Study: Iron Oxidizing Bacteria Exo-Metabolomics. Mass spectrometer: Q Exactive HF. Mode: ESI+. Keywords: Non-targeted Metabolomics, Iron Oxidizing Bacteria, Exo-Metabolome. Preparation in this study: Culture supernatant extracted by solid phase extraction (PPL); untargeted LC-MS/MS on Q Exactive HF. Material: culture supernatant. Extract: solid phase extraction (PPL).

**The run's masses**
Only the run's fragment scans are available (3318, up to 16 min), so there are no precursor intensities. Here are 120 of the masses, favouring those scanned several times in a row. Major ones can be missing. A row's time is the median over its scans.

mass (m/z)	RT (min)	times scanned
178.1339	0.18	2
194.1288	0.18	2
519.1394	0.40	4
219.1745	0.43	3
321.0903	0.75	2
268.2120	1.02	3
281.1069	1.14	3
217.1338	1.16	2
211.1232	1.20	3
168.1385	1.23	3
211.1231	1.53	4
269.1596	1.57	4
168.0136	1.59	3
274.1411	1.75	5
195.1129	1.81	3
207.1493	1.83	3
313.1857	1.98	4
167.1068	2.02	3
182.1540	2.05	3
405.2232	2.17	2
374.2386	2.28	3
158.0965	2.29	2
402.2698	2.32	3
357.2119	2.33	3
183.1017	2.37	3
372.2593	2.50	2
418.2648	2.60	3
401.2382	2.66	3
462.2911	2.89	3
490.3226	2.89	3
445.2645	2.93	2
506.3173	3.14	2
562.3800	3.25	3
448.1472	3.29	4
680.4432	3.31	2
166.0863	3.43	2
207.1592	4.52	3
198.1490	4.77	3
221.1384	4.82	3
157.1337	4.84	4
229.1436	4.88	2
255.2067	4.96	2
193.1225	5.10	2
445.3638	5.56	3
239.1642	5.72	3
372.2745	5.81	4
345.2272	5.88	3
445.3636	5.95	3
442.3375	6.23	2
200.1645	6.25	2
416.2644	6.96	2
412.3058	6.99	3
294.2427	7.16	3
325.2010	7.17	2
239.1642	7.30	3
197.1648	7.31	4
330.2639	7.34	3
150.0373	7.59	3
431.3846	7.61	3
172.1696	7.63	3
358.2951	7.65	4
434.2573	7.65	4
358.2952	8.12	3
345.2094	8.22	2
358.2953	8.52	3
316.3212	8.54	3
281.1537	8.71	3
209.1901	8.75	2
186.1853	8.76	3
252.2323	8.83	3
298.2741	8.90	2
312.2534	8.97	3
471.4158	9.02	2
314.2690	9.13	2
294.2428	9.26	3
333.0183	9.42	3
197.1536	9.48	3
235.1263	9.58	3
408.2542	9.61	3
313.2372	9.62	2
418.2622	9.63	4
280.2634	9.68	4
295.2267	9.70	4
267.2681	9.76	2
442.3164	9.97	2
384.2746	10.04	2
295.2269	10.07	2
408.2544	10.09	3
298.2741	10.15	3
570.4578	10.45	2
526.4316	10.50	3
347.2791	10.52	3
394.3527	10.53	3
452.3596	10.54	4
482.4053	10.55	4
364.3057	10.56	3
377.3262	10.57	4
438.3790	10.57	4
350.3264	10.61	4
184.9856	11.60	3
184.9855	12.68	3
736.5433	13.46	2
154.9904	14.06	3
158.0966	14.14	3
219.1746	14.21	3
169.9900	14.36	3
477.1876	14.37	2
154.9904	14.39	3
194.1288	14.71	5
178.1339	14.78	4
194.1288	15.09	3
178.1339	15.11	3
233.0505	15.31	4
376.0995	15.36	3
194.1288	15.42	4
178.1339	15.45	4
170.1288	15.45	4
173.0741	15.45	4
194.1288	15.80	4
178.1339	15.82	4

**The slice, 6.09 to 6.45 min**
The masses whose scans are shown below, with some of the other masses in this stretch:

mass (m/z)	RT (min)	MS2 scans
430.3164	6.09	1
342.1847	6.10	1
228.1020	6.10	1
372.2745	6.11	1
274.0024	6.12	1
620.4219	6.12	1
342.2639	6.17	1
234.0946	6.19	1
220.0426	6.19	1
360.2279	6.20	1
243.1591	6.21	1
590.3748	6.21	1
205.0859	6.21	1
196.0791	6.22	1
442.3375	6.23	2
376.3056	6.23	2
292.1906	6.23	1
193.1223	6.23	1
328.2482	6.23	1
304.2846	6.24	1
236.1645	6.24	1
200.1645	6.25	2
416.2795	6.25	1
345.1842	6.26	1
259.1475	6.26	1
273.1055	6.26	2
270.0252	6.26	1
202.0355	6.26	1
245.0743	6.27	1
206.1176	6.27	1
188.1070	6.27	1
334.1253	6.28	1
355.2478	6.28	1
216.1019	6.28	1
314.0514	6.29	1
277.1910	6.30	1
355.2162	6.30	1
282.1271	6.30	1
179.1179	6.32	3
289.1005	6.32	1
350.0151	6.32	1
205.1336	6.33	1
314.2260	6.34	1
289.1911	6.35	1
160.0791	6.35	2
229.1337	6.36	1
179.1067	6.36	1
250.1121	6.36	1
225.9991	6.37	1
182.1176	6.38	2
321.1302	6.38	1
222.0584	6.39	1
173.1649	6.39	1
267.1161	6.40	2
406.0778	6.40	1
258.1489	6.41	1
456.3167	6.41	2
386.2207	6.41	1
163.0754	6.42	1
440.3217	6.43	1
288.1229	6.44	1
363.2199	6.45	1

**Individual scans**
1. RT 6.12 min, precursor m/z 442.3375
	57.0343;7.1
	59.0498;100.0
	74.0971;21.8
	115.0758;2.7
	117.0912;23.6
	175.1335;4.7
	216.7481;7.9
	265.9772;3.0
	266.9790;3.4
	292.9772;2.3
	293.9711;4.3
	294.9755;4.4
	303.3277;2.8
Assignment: Ion formula C21H48NO8+; adduct and structure open. Confidence 0.93. Class: Organooxygen compounds.
Fragment ions:
57.0343 = C3H5O+
59.0498 = C3H7O+
117.0912 = C6H13O2+
175.1335 = C9H19O3+

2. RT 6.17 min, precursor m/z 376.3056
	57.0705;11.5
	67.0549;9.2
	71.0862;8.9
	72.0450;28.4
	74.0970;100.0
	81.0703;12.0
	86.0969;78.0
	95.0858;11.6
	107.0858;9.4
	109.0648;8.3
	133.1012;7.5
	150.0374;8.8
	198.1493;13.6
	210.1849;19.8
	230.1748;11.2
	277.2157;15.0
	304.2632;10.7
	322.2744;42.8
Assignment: Ion C20H42NO5+, likely [M+H]+ of C20H41NO5; structure open. Confidence 0.72.
Fragment ions:
57.0705 = C4H9+
67.0549 = C5H7+
71.0862 = C5H11+
72.0450 = C3H6NO+
74.0970 = C4H12N+
81.0703 = C6H9+
86.0969 = C5H12N+
95.0858 = C7H11+
107.0858 = C8H11+
109.0648 = C7H9O+
133.1012 = C10H13+
198.1493 = C11H20NO2+
322.2744 = C20H36NO2+ (3 H2O lost)

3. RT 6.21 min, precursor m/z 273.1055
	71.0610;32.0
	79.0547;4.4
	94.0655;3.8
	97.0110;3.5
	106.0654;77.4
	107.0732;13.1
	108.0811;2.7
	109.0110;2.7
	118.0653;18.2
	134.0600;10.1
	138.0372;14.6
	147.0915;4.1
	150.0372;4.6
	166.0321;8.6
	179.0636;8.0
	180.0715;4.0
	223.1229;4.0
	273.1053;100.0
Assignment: Ion C15H17N2OS+, likely [M+H]+ of C15H16N2OS; structure open. Confidence 0.82.
Fragment ions:
71.0610 = C3H7N2+
79.0547 = C6H7+
94.0655 = C6H8N+
97.0110 = C5H5S+
106.0654 = C7H8N+
107.0732 = C7H9N+•
118.0653 = C8H8N+
134.0600 = C8H8NO+
138.0372 = C7H8NS+
147.0915 = C9H11N2+
150.0372 = C8H8NS+
166.0321 = C8H8NOS+
179.0636 = C9H11N2S+ (C6H6O lost)
223.1229 = C15H15N2+ (H2OS lost)
273.1053 = C15H17N2OS+ precursor

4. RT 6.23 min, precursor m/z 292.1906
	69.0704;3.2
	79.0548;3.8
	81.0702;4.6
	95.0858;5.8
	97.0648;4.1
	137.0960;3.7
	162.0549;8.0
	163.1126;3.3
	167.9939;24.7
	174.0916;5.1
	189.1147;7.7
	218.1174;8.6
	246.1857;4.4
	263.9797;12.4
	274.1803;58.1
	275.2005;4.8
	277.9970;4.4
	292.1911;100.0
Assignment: Ion C17H26NO3+, likely [M+H]+ of C17H25NO3; structure open. Confidence 0.92.
Fragment ions:
69.0704 = C5H9+
79.0548 = C6H7+
81.0702 = C6H9+
95.0858 = C7H11+
97.0648 = C6H9O+
137.0960 = C9H13O+
162.0549 = C9H8NO2+
163.1126 = C11H15O+
174.0916 = C11H12NO+
189.1147 = C12H15NO+•
218.1174 = C13H16NO2+ (C4H10O lost)
246.1857 = C16H24NO+ (CH2O2 lost)
274.1803 = C17H24NO2+ (H2O lost)
292.1911 = C17H26NO3+ precursor

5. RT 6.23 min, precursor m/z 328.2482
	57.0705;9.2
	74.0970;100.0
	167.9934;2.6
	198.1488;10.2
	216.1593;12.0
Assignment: Tentative composition C18H34NO4+. Confidence 0.87.
Fragment ions:
57.0705 = C4H9+
74.0970 = C4H12N+
198.1488 = C11H20NO2+
216.1593 = C11H22NO3+

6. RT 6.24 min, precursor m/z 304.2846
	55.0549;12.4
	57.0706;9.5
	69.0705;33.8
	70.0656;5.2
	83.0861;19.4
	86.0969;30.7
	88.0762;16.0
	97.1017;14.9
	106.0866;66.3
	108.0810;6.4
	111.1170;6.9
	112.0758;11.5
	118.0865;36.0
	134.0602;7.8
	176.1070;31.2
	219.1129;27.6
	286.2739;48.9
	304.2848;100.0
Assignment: Ion C17H38NO3+, likely [M+H]+ of C17H37NO3; structure open. Confidence 0.88.
Fragment ions:
55.0549 = C4H7+
57.0706 = C4H9+
69.0705 = C5H9+
70.0656 = C4H8N+
83.0861 = C6H11+
86.0969 = C5H12N+
88.0762 = C4H10NO+
97.1017 = C7H13+
106.0866 = C4H12NO2+
108.0810 = C7H10N+
111.1170 = C8H15+
112.0758 = C6H10NO+
118.0865 = C5H12NO2+
304.2848 = C17H38NO3+ precursor
Structure candidates for C17H37NO3 [M+H]+, most likely first:
0.14 CCCCCCCCCCCC(O)CN(CCO)CCO (in silico)
0.03 CCCCCCCCCC(O)CCCN(CCO)CCO (in silico)
0.83 other

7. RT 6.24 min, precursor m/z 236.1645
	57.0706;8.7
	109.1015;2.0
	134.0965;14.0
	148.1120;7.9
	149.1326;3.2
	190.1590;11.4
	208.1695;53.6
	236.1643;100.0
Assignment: Ion C14H22NO2+, likely [M+H]+ of C14H21NO2; structure open. Confidence 0.98.
Fragment ions:
57.0706 = C4H9+
134.0965 = C9H12N+
148.1120 = C10H14N+ (C4H8O2 lost)
149.1326 = C11H17+ (C3H5NO2 lost)
190.1590 = C13H20N+ (CH2O2 lost)
208.1695 = C13H22NO+ (CO lost)
236.1643 = C14H22NO2+ precursor

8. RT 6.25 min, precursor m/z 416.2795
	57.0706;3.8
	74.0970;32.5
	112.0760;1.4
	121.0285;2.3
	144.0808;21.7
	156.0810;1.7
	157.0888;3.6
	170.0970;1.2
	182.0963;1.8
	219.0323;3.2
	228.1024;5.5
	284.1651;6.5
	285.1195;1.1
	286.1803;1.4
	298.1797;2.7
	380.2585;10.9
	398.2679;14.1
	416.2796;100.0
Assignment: Ion formula C25H38NO4+; adduct and structure open. Confidence 0.98.
Fragment ions:
57.0706 = C4H9+
74.0970 = C4H12N+
112.0760 = C6H10NO+
121.0285 = C7H5O2+
144.0808 = C10H10N+
156.0810 = C11H10N+
157.0888 = C11H11N+•
182.0963 = C13H12N+
228.1024 = C14H14NO2+
284.1651 = C18H22NO2+
286.1803 = C18H24NO2+
380.2585 = C25H34NO2+ (2 H2O lost)
416.2796 = C25H38NO4+ precursor

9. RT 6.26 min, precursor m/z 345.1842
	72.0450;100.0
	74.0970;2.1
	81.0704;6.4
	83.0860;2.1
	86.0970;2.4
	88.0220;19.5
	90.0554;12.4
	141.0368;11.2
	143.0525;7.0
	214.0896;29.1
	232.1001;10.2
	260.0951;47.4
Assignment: Tentative composition C16H29N2O4S+. Confidence 0.62.
Fragment ions:
72.0450 = C3H6NO+
81.0704 = C6H9+
88.0220 = C3H6NS+
90.0554 = C3H8NO2+
141.0368 = C7H9OS+
143.0525 = C7H11OS+
214.0896 = C10H16NO2S+
232.1001 = C10H18NO3S+
260.0951 = C11H18NO4S+ (C5H11N lost)

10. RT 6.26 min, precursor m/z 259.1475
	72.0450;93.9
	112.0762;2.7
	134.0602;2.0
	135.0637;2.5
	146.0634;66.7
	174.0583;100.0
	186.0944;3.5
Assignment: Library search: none. Candidate ion formulas, none certain: C12H23N2O2S+ 0.89. If C12H23N2O2S+: peaks explained: 174.0583 C7H12NO2S+, 146.0634 C6H12NOS+, 72.0450 C3H6NO+.

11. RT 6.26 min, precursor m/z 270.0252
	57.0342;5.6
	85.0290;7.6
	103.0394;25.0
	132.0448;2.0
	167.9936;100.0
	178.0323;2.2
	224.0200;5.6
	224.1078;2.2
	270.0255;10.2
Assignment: Ion C11H12NO3S2+, likely [M+H]+ of C11H11NO3S2; structure open. Confidence 0.83. Class: Benzothiazoles.
Fragment ions:
57.0342 = C3H5O+
85.0290 = C4H5O2+
103.0394 = C4H7O3+
167.9936 = C7H6NS2+
224.0200 = C10H10NOS2+ (CH2O2 lost)
270.0255 = C11H12NO3S2+ precursor
Structure candidates for C11H11NO3S2 [M+H]+, most likely first:
0.13 O=C(O)C(O)CCSc1nc2ccccc2s1 (in silico)
0.11 4-(1,3-benzothiazol-2-ylsulfanyl)-3-hydroxybutanoic acid, O=C(O)CC(O)CSc1nc2ccccc2s1
0.76 other

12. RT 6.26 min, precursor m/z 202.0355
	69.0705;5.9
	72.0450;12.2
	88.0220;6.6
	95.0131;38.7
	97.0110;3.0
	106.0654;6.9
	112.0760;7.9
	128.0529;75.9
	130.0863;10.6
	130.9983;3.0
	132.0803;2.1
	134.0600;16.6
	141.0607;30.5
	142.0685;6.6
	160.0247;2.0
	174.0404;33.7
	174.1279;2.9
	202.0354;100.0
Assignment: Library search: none. Formula: undetermined. Mass differences fit CO to 174.0404. Fragments with one fitting formula: 174.0404 C6H8NO5+, 95.0131 C5H3O2+, 72.0450 C3H6NO+.

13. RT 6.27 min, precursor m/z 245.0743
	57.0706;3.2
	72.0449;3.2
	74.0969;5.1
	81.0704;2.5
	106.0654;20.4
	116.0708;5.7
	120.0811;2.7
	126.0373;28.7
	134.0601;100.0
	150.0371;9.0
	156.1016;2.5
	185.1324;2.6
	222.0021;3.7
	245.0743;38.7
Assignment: Ion formula C13H13N2OS+; adduct and structure open. Confidence 0.94.
Fragment ions:
106.0654 = C7H8N+
126.0373 = C6H8NS+
134.0601 = C8H8NO+
150.0371 = C8H8NS+ (C5H5NO lost)
245.0743 = C13H13N2OS+ precursor

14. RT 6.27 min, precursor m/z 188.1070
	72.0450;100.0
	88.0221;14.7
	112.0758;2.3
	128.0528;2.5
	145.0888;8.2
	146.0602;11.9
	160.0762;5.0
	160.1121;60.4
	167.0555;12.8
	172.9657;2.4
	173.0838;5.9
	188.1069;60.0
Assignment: Ion formula C12H14NO+; adduct and structure open. Confidence 0.93.
Fragment ions:
72.0450 = C3H6NO+
146.0602 = C9H8NO+ (C3H6 lost)
160.0762 = C10H10NO+ (C2H4 lost)
160.1121 = C11H14N+ (CO lost)
188.1069 = C12H14NO+ precursor

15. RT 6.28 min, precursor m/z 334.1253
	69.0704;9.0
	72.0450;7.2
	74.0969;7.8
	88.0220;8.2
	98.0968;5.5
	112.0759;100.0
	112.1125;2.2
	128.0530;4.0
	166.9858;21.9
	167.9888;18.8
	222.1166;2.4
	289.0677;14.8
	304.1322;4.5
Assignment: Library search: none. Candidate ion formulas, none certain: C13H24N3O3S2+ 0.11. Mass differences fit C2H7N to 289.0677. Fragments with one fitting formula: 112.0759 C6H10NO+, 98.0968 C6H12N+, 74.0969 C4H12N+, 72.0450 C3H6NO+, 69.0704 C5H9+.

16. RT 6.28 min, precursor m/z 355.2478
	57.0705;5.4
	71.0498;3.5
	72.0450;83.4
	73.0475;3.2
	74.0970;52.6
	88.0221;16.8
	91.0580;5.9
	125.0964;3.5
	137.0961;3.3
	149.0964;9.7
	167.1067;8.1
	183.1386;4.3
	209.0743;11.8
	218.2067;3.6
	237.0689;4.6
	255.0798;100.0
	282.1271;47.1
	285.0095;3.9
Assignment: Tentative composition C20H35O5+. This ion alone may not settle the call. Some main peaks are unassigned, so the spectrum may be mixed.

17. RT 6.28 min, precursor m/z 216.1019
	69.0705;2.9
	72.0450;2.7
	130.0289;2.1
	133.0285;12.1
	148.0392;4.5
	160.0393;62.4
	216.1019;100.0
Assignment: Ion formula C13H14NO2+; adduct and structure open. Confidence 0.99. Class: Isoindoles and derivatives.
Fragment ions:
69.0705 = C5H9+
72.0450 = C3H6NO+
133.0285 = C8H5O2+ (C5H9N lost)
148.0392 = C8H6NO2+ (C5H8 lost)
160.0393 = C9H6NO2+ (C4H8 lost)
216.1019 = C13H14NO2+ precursor
Structure candidates, most likely first:
0.14 2-pent-4-enylisoindole-1,3-dione, C=CCCCN1C(=O)c2ccccc2C1=O as [M+H]+
0.12 2-(piperidine-1-carbonyl)benzoic acid, O=C(O)c1ccccc1C(=O)N1CCCCC1 as [M+H-H2O]+
0.03 2-(3-methylbut-2-enyl)isoindole-1,3-dione, CC(C)=CCN1C(=O)c2ccccc2C1=O as [M+H]+
0.71 other

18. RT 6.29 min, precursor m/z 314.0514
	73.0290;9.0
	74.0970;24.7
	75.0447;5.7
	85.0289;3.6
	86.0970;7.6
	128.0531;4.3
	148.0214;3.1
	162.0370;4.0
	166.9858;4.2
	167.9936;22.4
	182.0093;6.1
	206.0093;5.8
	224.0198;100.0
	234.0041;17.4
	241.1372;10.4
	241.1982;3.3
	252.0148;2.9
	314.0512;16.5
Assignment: Ion C13H16NO4S2+, likely [M+H]+ of C13H15NO4S2; structure open. Confidence 0.82.
Fragment ions:
73.0290 = C3H5O2+
75.0447 = C3H7O2+
86.0970 = C5H12N+
128.0531 = C6H10NS+
162.0370 = C9H8NS+
167.9936 = C7H6NS2+
182.0093 = C8H8NS2+
206.0093 = C10H8NS2+
224.0198 = C10H10NOS2+ (C3H6O3 lost)
234.0041 = C11H8NOS2+
314.0512 = C13H16NO4S2+ precursor
Structure candidates for C13H15NO4S2 [M+H]+, most likely first:
0.10 CC(O)(CSc1nc2ccccc2s1)C(=O)OCCO (in silico)
0.90 other

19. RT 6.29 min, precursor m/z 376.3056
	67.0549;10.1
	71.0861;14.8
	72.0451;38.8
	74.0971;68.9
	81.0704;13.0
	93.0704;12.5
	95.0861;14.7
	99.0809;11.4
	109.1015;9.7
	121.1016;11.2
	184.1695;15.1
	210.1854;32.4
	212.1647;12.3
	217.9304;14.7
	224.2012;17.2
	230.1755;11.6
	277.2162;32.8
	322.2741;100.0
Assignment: Ion C20H42NO5+, likely [M+H]+ of C20H41NO5; structure open. Confidence 0.84.
Fragment ions:
67.0549 = C5H7+
71.0861 = C5H11+
72.0451 = C3H6NO+
74.0971 = C4H12N+
81.0704 = C6H9+
93.0704 = C7H9+
95.0861 = C7H11+
99.0809 = C6H11O+
109.1015 = C8H13+
121.1016 = C9H13+
184.1695 = C11H22NO+
230.1755 = C12H24NO3+
277.2162 = C18H29O2+
322.2741 = C20H36NO2+ (3 H2O lost)

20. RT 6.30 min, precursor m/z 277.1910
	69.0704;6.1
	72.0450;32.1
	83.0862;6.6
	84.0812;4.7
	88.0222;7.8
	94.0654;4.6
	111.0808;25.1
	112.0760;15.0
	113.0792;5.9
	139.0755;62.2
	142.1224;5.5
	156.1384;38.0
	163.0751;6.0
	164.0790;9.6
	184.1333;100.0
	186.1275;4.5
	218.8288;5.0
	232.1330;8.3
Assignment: [M+H]+ of C16H24N2O2; a weak lead is N',N'-dimethyl-N-phenyloctanediamide, CN(C)C(=O)CCCCCCC(=O)Nc1ccccc1 or something close to it. Confidence 0.52. Class: Benzene and substituted derivatives.
Fragment ions:
69.0704 = C5H9+
72.0450 = C3H6NO+
83.0862 = C6H11+
84.0812 = C5H10N+
94.0654 = C6H8N+
111.0808 = C7H11O+
112.0760 = C6H10NO+
139.0755 = C8H11O2+
142.1224 = C8H16NO+
156.1384 = C9H18NO+
163.0751 = C10H11O2+
184.1333 = C10H18NO2+ (C6H7N lost)
186.1275 = C13H16N+ (C3H9NO2 lost)
232.1330 = C14H18NO2+ (C2H7N lost)
Structure candidates for C16H24N2O2 [M+H]+, most likely first:
0.37 N',N'-dimethyl-N-phenyloctanediamide, CN(C)C(=O)CCCCCCC(=O)Nc1ccccc1
0.63 other

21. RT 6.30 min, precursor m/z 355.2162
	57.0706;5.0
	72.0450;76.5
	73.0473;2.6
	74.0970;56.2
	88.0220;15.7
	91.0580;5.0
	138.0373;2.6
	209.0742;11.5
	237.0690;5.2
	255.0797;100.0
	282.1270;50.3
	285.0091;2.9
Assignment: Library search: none. Formula: undetermined. Fragments with one fitting formula: 74.0970 C4H12N+, 72.0450 C3H6NO+, 57.0706 C4H9+.

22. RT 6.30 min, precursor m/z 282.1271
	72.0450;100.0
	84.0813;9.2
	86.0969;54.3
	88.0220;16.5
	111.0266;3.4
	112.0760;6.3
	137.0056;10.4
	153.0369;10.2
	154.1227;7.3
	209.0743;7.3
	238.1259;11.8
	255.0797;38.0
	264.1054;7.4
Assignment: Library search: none. Formula: undetermined. Fragments with one fitting formula: 154.1227 C9H16NO+, 112.0760 C6H10NO+, 86.0969 C5H12N+, 84.0813 C5H10N+, 72.0450 C3H6NO+. Often a marker: 86.0969 (leucine or isoleucine immonium); isomers are possible.

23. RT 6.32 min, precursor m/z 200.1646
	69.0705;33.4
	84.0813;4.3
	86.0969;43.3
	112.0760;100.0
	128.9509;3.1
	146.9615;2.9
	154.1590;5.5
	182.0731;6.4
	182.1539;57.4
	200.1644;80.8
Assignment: Ion C11H22NO2+, likely [M+H]+ of C11H21NO2; structure open. Confidence 0.86.
Fragment ions:
69.0705 = C5H9+
84.0813 = C5H10N+
86.0969 = C5H12N+
112.0760 = C6H10NO+ (C5H12O lost)
154.1590 = C10H20N+ (CH2O2 lost)
182.1539 = C11H20NO+ (H2O lost)
200.1644 = C11H22NO2+ precursor

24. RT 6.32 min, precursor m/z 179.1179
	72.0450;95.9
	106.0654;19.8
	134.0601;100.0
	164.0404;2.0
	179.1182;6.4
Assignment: Ion formula C10H15N2O+; adduct and structure open. Confidence 0.99.
Fragment ions:
72.0450 = C3H6NO+
106.0654 = C7H8N+ (C3H7NO lost)
134.0601 = C8H8NO+ (C2H7N lost)
179.1182 = C10H15N2O+ precursor

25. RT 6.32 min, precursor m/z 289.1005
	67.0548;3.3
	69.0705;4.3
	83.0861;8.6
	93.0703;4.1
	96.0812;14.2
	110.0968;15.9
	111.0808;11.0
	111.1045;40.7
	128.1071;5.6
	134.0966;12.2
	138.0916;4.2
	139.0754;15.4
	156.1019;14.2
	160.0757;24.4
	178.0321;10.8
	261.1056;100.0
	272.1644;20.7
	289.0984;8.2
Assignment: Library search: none. Formula: undetermined. Mass differences fit CO to 261.1056. Fragments with one fitting formula: 160.0757 C10H10NO+, 134.0966 C9H12N+, 111.0808 C7H11O+, 110.0968 C7H12N+, 96.0812 C6H10N+, 83.0861 C6H11+.

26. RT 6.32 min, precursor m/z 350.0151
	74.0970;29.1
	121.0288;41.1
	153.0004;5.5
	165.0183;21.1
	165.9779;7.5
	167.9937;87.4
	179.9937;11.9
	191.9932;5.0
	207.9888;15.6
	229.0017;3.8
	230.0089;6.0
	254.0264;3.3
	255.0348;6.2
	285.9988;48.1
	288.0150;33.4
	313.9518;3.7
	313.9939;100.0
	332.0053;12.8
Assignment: Ion C15H12NO5S2+, likely [M+H]+ of C15H11NO5S2; structure open. Confidence 0.91.
Fragment ions:
121.0288 = C7H5O2+
153.0004 = C7H5O2S+
165.0183 = C8H5O4+
207.9888 = C9H6NOS2+
288.0150 = C14H10NO2S2+ (CH2O3 lost)
332.0053 = C15H10NO4S2+ (H2O lost)

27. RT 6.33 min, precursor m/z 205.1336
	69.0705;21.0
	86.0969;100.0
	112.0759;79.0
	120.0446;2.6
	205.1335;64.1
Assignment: Likely N-phenylpiperidine-1-carboxamide, O=C(Nc1ccccc1)N1CCCCC1 (C12H16N2O, [M+H]+). Confidence 0.76.
Fragment ions:
69.0705 = C5H9+
86.0969 = C5H12N+ (piece *N1CCCCC1)
112.0759 = C6H10NO+ (piece *C(=O)N1CCCCC1)
205.1335 = C12H17N2O+ precursor
Structure candidates for C12H16N2O [M+H]+, most likely first:
0.76 N-phenylpiperidine-1-carboxamide, O=C(Nc1ccccc1)N1CCCCC1
0.24 other

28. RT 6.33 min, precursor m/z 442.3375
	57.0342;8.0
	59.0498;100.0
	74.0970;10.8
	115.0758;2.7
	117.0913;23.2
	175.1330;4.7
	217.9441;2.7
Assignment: Likely PPG (7), CC(O)COC(C)COC(C)COC(C)COC(C)COC(C)COC(C)CO (C21H44O8, [M+NH4]+). Confidence 0.85.
Fragment ions:
57.0342 = C3H5O+
59.0498 = C3H7O+
117.0913 = C6H13O2+
175.1330 = C9H19O3+
Structure candidates for C21H44O8 [M+NH4]+, most likely first:
0.85 PPG (7), CC(O)COC(C)COC(C)COC(C)COC(C)COC(C)COC(C)CO
0.03 CC(O)COCC(C)OCC(C)OCC(C)OCC(C)OCC(C)OCC(C)O
0.12 other

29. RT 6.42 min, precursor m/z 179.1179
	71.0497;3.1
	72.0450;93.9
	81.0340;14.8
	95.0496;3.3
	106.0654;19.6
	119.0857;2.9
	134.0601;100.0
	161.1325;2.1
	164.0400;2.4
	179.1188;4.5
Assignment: Ion formula C10H15N2O+; adduct and structure open. Confidence 0.99. Class: Benzene and substituted derivatives.
Fragment ions:
72.0450 = C3H6NO+
81.0340 = C5H5O+ (C5H10N2 lost)
106.0654 = C7H8N+ (C3H7NO lost)
134.0601 = C8H8NO+ (C2H7N lost)
179.1188 = C10H15N2O+ precursor

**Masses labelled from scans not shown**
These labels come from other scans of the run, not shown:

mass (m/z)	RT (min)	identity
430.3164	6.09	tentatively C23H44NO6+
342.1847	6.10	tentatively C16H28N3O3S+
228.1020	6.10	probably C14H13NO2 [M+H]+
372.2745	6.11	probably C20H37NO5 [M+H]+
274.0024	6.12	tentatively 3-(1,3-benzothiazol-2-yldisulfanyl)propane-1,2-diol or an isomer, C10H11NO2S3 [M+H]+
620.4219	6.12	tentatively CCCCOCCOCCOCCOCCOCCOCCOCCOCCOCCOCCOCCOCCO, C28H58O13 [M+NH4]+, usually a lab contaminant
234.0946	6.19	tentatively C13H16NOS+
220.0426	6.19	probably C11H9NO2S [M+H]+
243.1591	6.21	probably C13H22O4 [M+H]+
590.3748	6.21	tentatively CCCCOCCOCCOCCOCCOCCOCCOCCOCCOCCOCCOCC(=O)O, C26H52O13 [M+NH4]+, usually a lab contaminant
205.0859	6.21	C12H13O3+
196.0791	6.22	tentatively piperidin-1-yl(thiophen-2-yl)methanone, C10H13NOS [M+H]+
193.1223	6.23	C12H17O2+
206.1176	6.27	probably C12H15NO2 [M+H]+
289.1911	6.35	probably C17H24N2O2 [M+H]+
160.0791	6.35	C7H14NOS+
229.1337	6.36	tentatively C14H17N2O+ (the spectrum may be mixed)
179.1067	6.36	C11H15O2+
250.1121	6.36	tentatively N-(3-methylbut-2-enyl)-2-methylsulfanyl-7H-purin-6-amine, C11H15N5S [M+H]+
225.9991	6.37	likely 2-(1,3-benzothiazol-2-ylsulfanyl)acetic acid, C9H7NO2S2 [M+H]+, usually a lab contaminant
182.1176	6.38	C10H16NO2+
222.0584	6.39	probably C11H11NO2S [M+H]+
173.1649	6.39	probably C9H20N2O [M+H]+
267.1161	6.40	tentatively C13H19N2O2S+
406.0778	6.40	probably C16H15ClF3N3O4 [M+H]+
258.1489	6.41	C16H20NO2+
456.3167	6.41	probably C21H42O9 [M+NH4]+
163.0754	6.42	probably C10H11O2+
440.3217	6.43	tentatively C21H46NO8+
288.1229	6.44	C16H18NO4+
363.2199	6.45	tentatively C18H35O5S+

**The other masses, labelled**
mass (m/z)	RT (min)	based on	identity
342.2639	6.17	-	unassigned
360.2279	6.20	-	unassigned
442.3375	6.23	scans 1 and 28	likely PPG (7), C21H44O8 [M+NH4]+, usually a lab contaminant
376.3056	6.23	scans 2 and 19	probably C20H41NO5 [M+H]+
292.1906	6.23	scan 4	probably C17H25NO3 [M+H]+
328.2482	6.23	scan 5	tentatively C18H34NO4+
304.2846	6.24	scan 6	probably C17H37NO3 [M+H]+
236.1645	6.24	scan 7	probably C14H21NO2 [M+H]+
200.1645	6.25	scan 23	probably C11H21NO2 [M+H]+
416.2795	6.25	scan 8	C25H38NO4+
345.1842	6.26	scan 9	tentatively C16H29N2O4S+
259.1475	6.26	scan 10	unassigned
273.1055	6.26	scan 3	probably C15H16N2OS [M+H]+
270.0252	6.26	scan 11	probably C11H11NO3S2 [M+H]+
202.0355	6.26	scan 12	unassigned
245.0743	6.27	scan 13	C13H13N2OS+
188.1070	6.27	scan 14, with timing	probably [M+H-H2O]+ of the molecule that gives 206.1176 (C12H15NO2)
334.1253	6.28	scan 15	unassigned
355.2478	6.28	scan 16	tentatively C20H35O5+ (the spectrum may be mixed)
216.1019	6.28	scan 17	C13H14NO2+
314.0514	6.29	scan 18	probably C13H15NO4S2 [M+H]+
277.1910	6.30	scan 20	tentatively N',N'-dimethyl-N-phenyloctanediamide or an isomer, C16H24N2O2 [M+H]+
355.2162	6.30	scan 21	unassigned
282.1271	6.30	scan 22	unassigned
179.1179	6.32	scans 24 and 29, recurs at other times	C10H15N2O+ (perhaps background, or a peak's tail)
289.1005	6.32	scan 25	unassigned
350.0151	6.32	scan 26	probably C15H11NO5S2 [M+H]+
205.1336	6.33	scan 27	likely N-phenylpiperidine-1-carboxamide, C12H16N2O [M+H]+
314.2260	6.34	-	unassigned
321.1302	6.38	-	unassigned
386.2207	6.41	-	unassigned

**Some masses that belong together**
- At 6.27 min, 2 masses probably come from one molecule, C12H15NO2: 206.1176 [M+H]+ and 188.1070 [M+H-H2O]+.